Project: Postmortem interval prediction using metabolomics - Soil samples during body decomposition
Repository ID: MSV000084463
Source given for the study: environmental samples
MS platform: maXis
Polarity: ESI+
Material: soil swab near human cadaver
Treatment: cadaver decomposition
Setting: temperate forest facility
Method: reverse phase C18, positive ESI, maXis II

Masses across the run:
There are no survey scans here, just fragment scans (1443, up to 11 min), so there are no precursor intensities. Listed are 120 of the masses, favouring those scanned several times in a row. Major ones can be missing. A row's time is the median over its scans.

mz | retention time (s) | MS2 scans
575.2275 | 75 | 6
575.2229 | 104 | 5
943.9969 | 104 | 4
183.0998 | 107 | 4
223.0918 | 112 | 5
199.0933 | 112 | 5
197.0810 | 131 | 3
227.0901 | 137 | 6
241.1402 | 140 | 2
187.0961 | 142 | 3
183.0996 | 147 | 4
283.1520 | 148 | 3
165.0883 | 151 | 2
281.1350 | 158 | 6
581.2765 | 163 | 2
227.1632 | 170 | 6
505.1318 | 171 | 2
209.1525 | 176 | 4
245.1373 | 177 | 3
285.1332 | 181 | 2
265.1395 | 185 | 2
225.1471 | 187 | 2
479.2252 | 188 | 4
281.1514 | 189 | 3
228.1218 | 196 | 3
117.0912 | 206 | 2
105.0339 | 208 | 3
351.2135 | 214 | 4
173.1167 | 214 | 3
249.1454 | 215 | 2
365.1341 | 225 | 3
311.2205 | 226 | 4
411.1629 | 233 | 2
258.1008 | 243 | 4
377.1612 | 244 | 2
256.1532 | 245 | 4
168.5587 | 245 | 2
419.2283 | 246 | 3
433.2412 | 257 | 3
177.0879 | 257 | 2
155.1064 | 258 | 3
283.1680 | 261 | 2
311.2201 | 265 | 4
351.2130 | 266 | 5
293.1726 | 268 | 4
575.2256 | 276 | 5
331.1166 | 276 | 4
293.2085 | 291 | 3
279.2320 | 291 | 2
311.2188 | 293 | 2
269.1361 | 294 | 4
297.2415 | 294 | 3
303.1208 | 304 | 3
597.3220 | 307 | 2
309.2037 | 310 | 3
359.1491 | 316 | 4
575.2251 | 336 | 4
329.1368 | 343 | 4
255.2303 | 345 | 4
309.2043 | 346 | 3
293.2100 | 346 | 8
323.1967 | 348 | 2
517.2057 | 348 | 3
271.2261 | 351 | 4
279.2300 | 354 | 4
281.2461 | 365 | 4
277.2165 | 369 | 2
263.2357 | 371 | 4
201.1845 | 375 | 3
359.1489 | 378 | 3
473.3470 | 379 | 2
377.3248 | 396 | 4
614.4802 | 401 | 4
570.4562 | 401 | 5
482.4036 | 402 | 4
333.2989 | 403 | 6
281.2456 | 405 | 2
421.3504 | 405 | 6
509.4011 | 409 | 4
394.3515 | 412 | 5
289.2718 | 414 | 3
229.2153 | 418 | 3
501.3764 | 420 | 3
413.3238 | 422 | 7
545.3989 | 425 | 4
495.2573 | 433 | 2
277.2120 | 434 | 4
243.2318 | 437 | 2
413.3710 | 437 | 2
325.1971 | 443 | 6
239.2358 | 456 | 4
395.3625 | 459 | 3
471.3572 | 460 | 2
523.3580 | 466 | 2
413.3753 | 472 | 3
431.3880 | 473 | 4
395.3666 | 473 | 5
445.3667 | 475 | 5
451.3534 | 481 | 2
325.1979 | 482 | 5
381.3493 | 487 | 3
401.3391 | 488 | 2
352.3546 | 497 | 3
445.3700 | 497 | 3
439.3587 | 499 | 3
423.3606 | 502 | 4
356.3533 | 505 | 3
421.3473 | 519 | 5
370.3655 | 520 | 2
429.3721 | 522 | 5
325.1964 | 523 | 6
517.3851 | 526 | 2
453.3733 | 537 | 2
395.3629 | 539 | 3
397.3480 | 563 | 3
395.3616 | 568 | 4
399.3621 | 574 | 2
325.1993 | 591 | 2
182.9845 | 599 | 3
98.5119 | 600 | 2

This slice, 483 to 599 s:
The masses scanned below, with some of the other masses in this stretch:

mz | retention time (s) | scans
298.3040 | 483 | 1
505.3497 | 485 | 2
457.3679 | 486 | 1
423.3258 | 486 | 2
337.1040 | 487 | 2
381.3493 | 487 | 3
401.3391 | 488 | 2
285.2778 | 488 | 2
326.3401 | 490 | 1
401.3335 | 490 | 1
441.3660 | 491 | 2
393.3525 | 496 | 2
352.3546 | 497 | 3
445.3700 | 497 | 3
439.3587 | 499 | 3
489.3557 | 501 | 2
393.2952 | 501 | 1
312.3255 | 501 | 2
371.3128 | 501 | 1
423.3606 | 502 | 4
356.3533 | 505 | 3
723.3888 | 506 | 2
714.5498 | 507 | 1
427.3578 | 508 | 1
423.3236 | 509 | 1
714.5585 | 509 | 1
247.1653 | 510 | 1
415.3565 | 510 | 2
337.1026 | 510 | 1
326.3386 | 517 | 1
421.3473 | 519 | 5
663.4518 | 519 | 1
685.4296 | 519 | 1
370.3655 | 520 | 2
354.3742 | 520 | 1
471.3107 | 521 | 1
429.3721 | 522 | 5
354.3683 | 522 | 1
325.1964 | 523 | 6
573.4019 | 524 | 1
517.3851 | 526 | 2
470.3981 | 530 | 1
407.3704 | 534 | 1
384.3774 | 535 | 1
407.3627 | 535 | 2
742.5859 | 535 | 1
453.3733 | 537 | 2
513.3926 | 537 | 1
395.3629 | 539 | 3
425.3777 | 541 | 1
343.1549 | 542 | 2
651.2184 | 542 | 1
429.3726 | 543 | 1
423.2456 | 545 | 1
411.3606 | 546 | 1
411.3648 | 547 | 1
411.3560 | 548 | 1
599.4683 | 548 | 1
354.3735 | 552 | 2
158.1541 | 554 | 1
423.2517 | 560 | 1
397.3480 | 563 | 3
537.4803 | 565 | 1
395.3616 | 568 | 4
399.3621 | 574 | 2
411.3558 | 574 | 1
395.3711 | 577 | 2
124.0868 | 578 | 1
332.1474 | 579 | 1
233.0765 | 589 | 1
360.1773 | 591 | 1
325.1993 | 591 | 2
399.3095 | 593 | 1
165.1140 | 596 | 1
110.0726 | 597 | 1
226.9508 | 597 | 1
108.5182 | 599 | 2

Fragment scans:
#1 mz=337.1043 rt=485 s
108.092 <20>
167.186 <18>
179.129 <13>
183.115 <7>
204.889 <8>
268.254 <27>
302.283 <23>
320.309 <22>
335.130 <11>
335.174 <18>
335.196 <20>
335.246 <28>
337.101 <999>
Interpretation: Best ion formula, uncertain: C18H18NaO5+. Another ion of the same compound would help confirm this.

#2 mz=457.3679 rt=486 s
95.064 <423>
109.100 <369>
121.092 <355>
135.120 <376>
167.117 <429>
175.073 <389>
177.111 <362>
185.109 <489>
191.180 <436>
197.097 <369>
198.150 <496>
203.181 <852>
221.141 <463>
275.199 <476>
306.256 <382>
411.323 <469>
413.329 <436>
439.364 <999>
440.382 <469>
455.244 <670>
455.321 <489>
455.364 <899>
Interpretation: Best ion formula, uncertain: C30H49O3+. Much of the strong signal is not assigned to this ion.

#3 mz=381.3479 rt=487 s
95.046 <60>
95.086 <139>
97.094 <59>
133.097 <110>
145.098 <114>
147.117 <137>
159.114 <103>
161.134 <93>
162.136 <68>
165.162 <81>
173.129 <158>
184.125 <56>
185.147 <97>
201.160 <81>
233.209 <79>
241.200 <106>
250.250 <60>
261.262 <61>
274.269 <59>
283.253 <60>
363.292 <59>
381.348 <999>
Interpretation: Best ion formula, uncertain: C28H45+. This scan alone may not settle the call.

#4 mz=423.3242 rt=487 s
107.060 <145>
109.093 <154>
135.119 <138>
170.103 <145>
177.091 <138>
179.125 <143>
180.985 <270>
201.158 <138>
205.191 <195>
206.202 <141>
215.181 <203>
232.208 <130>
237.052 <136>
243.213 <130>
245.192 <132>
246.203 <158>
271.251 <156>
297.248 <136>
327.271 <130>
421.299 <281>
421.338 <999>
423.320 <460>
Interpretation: Best ion formula, uncertain: C27H44NaO2+. Another ion of the same compound would help confirm this. Much of the strong signal is not assigned to this ion.

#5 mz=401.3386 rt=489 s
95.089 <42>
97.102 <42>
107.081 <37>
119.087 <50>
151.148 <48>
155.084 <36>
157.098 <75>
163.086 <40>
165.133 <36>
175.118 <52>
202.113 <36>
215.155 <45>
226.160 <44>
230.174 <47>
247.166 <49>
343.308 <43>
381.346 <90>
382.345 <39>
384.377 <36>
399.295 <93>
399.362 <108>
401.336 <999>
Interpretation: Best ion formula, uncertain: C27H45O2+. This scan alone may not settle the call.

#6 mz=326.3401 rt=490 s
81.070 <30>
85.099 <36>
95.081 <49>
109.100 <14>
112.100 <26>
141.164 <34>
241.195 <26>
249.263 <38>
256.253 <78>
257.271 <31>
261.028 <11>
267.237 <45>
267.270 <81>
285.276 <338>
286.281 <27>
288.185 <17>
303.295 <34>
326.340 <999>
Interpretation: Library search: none. No confident formula. Neutral losses: C3H9N to 267.270. By mass alone: 141.164 C10H21+.

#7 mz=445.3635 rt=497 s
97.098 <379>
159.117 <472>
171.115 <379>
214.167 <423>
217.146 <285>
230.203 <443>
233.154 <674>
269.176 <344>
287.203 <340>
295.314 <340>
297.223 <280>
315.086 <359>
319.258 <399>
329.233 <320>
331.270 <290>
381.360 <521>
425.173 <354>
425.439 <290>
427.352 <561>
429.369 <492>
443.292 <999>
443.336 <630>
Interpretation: Best ion formula, uncertain: C29H49O3+. This scan alone may not settle the call. Much of the strong signal is not assigned to this ion.

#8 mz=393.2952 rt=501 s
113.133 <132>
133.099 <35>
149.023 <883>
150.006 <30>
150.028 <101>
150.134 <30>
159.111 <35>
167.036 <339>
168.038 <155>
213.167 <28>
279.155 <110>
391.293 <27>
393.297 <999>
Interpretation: Best ion formula, uncertain: C22H42NaO4+. This scan alone may not settle the call.

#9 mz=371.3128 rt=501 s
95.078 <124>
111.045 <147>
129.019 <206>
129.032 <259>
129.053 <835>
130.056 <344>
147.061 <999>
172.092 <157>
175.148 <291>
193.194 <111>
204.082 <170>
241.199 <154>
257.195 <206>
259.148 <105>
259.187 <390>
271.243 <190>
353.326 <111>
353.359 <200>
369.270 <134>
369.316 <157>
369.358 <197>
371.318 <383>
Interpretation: Best ion formula, uncertain: C22H43O4+. This scan alone may not settle the call. Much of the strong signal is not assigned to this ion.

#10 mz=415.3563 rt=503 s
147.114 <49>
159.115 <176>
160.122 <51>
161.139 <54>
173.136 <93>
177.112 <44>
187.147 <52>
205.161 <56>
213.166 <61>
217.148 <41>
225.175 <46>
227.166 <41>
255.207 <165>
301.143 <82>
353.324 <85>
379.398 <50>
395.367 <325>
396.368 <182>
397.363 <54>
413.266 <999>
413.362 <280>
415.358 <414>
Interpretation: Best ion formula, uncertain: C28H47O2+. This spectrum alone may not be enough to confirm it. Much of the strong signal is not assigned to this ion.

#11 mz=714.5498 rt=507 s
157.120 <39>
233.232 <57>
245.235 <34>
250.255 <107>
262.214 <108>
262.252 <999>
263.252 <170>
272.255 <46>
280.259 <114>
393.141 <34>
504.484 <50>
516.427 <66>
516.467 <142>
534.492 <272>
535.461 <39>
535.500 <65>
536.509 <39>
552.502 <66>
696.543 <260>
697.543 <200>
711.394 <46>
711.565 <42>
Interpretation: A weak lead: HexCer 34:2;O3, C40H75NO9, [M+H]+.
Annotated peaks:
696.543: C40H74NO8+
552.502: C34H66NO4+
534.492: C34H64NO3+
516.467: C30H62NO5+
516.427: C29H58NO6+
262.252: C18H32N+
250.255: C17H32N+

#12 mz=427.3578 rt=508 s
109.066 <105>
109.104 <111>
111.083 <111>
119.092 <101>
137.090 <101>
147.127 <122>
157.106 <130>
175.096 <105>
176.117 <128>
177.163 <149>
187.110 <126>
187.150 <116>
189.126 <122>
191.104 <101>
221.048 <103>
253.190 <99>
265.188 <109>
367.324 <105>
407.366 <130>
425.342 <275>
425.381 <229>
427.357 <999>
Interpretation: Best ion formula, uncertain: C29H47O2+.

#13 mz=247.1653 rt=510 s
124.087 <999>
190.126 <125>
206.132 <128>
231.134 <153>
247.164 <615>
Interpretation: The ion is C12H19N6+. This scan alone may not settle the call.
Annotated peaks:
247.164: C12H19N6+ (precursor)
231.134: C11H15N6+
124.087: C6H10N3+

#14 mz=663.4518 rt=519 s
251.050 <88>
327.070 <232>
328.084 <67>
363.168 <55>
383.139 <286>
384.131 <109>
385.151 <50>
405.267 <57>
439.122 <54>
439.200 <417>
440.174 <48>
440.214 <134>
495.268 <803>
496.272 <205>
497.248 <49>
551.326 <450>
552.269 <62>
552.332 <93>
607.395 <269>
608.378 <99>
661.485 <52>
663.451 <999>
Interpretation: [M+H]+ of C42H63O4P, probably Tris(2,4-di-tert-butylphenyl)phosphate, CC(C)(C)c1ccc(OP(=O)(Oc2ccc(C(C)(C)C)cc2C(C)(C)C)Oc2ccc(C(C)(C)C)cc2C(C)(C)C)c(C(C)(C)C)c1.
Chance of each structure for C42H63O4P [M+H]+:
Tris(2,4-di-tert-butylphenyl)phosphate, CC(C)(C)c1ccc(OP(=O)(Oc2ccc(C(C)(C)C)cc2C(C)(C)C)Oc2ccc(C(C)(C)C)cc2C(C)(C)C)c(C(C)(C)C)c1: 0.78
something else: 0.22
Annotated peaks:
663.451: C42H64O4P+ (precursor)
607.395: C38H56O4P+
551.326: C34H48O4P+
495.268: C30H40O4P+
439.200: C26H32O4P+
383.139: C22H24O4P+
363.168: C20H28O4P+

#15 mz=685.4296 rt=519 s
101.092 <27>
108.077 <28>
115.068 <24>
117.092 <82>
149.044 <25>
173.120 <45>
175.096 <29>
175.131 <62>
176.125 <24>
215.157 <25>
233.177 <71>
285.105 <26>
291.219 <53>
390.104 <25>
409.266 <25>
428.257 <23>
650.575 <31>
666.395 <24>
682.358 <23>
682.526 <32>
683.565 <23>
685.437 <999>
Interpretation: Comes out with scan 14, and together they fit one molecule, C42H63O4P, as [M+H]+ there and [M+Na]+ here. That would make the ion C42H63NaO4P+.

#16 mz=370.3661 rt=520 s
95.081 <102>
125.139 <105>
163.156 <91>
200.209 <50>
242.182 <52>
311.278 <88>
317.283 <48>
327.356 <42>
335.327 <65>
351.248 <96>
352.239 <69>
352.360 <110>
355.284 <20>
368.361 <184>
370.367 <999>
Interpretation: Best ion formula, uncertain: C23H48NO2+. This scan alone may not settle the call.

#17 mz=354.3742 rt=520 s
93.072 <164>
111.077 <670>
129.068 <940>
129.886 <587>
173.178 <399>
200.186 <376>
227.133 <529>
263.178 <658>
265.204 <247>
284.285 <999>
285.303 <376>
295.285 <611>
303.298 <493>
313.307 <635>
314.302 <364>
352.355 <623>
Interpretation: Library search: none. No confident formula. By mass alone: 93.072 C7H9+.

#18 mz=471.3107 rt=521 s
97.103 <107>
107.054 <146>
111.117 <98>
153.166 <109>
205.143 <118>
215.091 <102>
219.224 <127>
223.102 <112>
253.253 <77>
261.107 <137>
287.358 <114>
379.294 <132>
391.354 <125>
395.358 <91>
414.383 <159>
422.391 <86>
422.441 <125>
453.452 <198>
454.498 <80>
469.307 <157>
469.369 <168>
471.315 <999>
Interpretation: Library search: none. No confident formula. Neutral losses: SO3 to 391.354. By mass alone: 111.117 C8H15+, 97.103 C7H13+.

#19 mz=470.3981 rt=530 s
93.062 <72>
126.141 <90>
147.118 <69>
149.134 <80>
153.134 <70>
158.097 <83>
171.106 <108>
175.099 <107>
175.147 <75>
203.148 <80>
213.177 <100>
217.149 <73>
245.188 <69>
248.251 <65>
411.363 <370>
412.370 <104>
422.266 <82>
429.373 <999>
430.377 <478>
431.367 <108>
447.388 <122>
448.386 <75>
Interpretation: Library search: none. Candidate ion formulas, none certain: C31H52NO2+, score 0.49. By mass alone: 149.134 C11H17+.

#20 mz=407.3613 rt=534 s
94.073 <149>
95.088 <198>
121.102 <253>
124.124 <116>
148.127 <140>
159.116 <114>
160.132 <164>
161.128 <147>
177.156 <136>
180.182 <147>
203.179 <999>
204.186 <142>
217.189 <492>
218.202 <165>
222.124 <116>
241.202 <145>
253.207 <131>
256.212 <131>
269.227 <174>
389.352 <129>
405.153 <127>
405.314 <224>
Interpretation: Best ion formula, uncertain: C30H47+. This scan alone may not settle the call.

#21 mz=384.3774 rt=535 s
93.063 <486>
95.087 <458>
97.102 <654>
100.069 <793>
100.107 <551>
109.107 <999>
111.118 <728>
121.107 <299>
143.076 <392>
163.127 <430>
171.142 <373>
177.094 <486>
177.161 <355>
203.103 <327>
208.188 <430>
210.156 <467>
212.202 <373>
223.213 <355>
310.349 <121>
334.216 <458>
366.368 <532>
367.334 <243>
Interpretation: Best ion formula, uncertain: C24H50NO2+. This scan alone may not settle the call.

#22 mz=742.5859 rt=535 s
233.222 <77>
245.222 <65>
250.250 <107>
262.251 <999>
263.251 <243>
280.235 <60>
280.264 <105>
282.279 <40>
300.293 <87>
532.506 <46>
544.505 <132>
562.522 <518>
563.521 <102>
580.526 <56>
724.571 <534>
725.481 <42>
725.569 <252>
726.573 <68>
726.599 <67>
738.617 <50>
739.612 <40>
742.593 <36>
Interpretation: Ion C42H80NO9+, likely [M+H]+ of C42H79NO9; structure open.
Annotated peaks:
724.571: C42H78NO8+
580.526: C36H70NO4+
563.521: C40H67O+
562.522: C36H68NO3+
544.505: C36H66NO2+
532.506: C35H66NO2+
280.264: C18H34NO+
262.251: C18H32N+

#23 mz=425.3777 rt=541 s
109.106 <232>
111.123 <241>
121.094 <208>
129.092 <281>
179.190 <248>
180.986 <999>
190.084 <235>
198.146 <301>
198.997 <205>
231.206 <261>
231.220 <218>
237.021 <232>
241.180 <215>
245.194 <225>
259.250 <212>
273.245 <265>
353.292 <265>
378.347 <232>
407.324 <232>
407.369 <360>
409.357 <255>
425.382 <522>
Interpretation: Best ion formula, uncertain: C30H49O+. This scan alone may not settle the call. Much of the strong signal is not assigned to this ion.

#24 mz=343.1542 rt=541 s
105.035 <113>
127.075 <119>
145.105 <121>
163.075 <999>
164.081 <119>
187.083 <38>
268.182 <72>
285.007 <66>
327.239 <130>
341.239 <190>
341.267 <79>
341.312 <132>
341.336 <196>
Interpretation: [M+H]+ of C20H22O5, probably Di(propylene glycol) dibenzoate, CC(COCC(C)OC(=O)c1ccccc1)OC(=O)c1ccccc1.
Chance of each structure for C20H22O5 [M+H]+:
Di(propylene glycol) dibenzoate, CC(COCC(C)OC(=O)c1ccccc1)OC(=O)c1ccccc1: 0.81
2-(2-benzoyloxypropoxy)propyl benzoate, CC(COC(=O)c1ccccc1)OCC(C)OC(=O)c1ccccc1: 0.05
something else: 0.14
Annotated peaks:
163.075: C10H11O2+ from *CC(C)OC(=O)c1ccccc1
127.075: C7H11O2+
105.035: C7H5O+ benzoyl

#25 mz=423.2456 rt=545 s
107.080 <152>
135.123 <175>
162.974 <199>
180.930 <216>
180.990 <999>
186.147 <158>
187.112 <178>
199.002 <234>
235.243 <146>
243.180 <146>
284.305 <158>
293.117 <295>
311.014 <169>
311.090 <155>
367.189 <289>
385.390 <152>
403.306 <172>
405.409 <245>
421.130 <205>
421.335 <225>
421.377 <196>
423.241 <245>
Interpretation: Best ion formula, uncertain: C20H40O7P+. This scan alone may not settle the call.

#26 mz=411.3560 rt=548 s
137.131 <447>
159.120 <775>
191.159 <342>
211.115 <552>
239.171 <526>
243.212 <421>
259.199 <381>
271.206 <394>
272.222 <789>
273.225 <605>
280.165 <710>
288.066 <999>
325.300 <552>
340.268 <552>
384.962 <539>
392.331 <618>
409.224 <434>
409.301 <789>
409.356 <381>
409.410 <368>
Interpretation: Best ion formula, uncertain: C29H47O+. May be an in-source fragment.

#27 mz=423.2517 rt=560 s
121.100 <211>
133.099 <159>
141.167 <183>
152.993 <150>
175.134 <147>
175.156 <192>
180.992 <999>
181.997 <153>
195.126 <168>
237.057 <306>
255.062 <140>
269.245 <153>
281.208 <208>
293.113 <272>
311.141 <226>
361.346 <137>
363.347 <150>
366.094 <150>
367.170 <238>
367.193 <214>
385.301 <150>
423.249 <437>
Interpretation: Best ion formula, uncertain: C20H40O7P+. This scan alone may not settle the call. Much of the strong signal is not assigned to this ion.

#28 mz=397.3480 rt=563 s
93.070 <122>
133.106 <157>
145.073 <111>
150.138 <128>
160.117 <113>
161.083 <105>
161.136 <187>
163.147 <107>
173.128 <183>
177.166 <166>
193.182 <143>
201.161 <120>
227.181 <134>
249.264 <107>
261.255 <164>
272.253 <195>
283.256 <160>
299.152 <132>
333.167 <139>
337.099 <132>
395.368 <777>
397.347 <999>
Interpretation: Best ion formula, uncertain: C28H45O+. This scan alone may not settle the call. Much of the strong signal is not assigned to this ion.

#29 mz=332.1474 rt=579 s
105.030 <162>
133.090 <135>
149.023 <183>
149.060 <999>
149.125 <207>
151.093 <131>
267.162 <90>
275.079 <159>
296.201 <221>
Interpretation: The ion is C18H22NO5+. This scan alone may not settle the call.
Annotated peaks:
149.060: C9H9O2+
149.023: C8H5O3+

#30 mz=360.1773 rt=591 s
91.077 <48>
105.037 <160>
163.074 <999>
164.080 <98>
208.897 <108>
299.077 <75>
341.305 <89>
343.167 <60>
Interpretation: [M+NH4]+ of C20H22O5; probably Di(propylene glycol) dibenzoate, CC(COCC(C)OC(=O)c1ccccc1)OC(=O)c1ccccc1 or a near isomer. This scan alone may not settle the call.
Chance of each structure for C20H22O5 [M+NH4]+:
Di(propylene glycol) dibenzoate, CC(COCC(C)OC(=O)c1ccccc1)OC(=O)c1ccccc1: 0.46
2-(2-benzoyloxypropoxy)propyl benzoate, CC(COC(=O)c1ccccc1)OCC(C)OC(=O)c1ccccc1: 0.19
2-(1-benzoyloxypropan-2-yloxy)propyl benzoate, CC(COC(=O)c1ccccc1)OC(C)COC(=O)c1ccccc1: 0.09
3-(3-benzoyloxypropoxy)propyl benzoate, O=C(OCCCOCCCOC(=O)c1ccccc1)c1ccccc1: 0.08
something else: 0.18
Annotated peaks:
163.074: C10H11O2+

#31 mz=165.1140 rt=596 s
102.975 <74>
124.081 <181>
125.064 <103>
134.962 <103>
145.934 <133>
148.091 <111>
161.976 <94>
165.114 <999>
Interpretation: Best ion formula, uncertain: C8H13N4+. This scan alone may not settle the call.

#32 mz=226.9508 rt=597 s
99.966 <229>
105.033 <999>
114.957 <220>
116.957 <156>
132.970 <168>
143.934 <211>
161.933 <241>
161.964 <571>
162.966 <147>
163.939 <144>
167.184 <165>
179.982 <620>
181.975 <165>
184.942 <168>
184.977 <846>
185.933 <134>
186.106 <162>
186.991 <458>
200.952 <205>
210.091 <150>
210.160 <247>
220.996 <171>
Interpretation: Reads as salt cluster ion. This scan alone may not settle the call.

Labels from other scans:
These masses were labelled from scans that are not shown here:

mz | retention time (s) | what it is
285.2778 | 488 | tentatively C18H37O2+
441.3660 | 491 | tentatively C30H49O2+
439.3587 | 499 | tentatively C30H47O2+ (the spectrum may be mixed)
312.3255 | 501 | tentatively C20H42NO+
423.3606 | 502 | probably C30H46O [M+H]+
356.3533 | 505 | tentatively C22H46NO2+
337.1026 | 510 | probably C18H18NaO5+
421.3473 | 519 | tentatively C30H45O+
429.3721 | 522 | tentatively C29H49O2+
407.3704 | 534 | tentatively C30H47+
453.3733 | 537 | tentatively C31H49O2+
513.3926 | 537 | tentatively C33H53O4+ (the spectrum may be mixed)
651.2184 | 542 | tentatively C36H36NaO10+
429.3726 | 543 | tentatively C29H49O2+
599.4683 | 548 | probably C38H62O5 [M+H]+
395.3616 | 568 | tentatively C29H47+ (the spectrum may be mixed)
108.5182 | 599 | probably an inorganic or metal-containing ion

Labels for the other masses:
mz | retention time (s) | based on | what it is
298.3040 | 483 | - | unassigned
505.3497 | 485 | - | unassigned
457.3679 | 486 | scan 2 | tentatively C30H49O3+ (the spectrum may be mixed)
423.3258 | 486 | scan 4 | tentatively C27H44NaO2+ (the spectrum may be mixed)
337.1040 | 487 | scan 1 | tentatively C18H18NaO5+
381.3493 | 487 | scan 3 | tentatively C28H45+
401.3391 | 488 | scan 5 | tentatively C27H45O2+
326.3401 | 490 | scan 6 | unassigned
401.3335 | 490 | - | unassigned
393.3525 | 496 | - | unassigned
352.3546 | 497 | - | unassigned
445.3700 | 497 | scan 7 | tentatively C29H49O3+ (the spectrum may be mixed)
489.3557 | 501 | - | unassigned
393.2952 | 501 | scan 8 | tentatively C22H42NaO4+
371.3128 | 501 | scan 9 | tentatively C22H43O4+ (the spectrum may be mixed)
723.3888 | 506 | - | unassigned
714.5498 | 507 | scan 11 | tentatively HexCer 34:2;O3, C40H75NO9 [M+H]+
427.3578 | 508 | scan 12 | tentatively C29H47O2+
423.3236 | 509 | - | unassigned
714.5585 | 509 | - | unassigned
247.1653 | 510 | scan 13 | probably C12H19N6+
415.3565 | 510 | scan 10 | tentatively C28H47O2+ (the spectrum may be mixed)
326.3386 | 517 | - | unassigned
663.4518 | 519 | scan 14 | likely Tris(2,4-di-tert-butylphenyl)phosphate, C42H63O4P [M+H]+, usually a lab contaminant
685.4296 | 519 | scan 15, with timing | probably [M+Na]+ of the molecule that gives 663.4518 (likely Tris(2,4-di-tert-butylphenyl)phosphate), usually a lab contaminant
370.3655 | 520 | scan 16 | tentatively C23H48NO2+
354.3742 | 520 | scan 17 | unassigned
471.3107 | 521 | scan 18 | unassigned
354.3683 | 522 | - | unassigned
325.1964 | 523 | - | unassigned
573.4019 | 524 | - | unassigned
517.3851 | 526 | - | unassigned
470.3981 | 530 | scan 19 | unassigned
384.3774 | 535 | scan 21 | tentatively C24H50NO2+
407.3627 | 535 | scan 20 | tentatively C30H47+
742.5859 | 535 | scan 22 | probably C42H79NO9 [M+H]+
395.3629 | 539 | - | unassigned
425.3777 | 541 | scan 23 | tentatively C30H49O+ (the spectrum may be mixed)
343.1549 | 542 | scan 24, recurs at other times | likely Di(propylene glycol) dibenzoate, C20H22O5 [M+H]+, usually a lab contaminant (perhaps background, or a peak's tail)
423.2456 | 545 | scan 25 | tentatively C20H40O7P+
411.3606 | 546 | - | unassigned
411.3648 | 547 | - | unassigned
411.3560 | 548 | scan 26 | tentatively C29H47O+
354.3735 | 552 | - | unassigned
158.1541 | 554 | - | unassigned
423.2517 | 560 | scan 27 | tentatively C20H40O7P+ (the spectrum may be mixed)
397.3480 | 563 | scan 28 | tentatively C28H45O+ (the spectrum may be mixed)
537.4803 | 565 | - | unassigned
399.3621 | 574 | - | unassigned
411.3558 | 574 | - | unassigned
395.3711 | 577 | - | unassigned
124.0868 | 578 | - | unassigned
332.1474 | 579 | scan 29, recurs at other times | probably C18H22NO5+ (perhaps background, or a peak's tail)
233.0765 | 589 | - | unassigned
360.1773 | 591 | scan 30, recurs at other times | likely Di(propylene glycol) dibenzoate or an isomer, C20H22O5 [M+NH4]+, usually a lab contaminant (perhaps background, or a peak's tail)
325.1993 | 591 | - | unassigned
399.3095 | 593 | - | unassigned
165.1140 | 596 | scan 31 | tentatively C8H13N4+
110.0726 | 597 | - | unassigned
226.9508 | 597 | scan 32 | probably a salt cluster ion

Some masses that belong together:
- At 519 s, 2 masses probably come from one molecule, likely Tris(2,4-di-tert-butylphenyl)phosphate (C42H63O4P), usually a lab contaminant: 663.4518 [M+H]+ and 685.4296 [M+Na]+.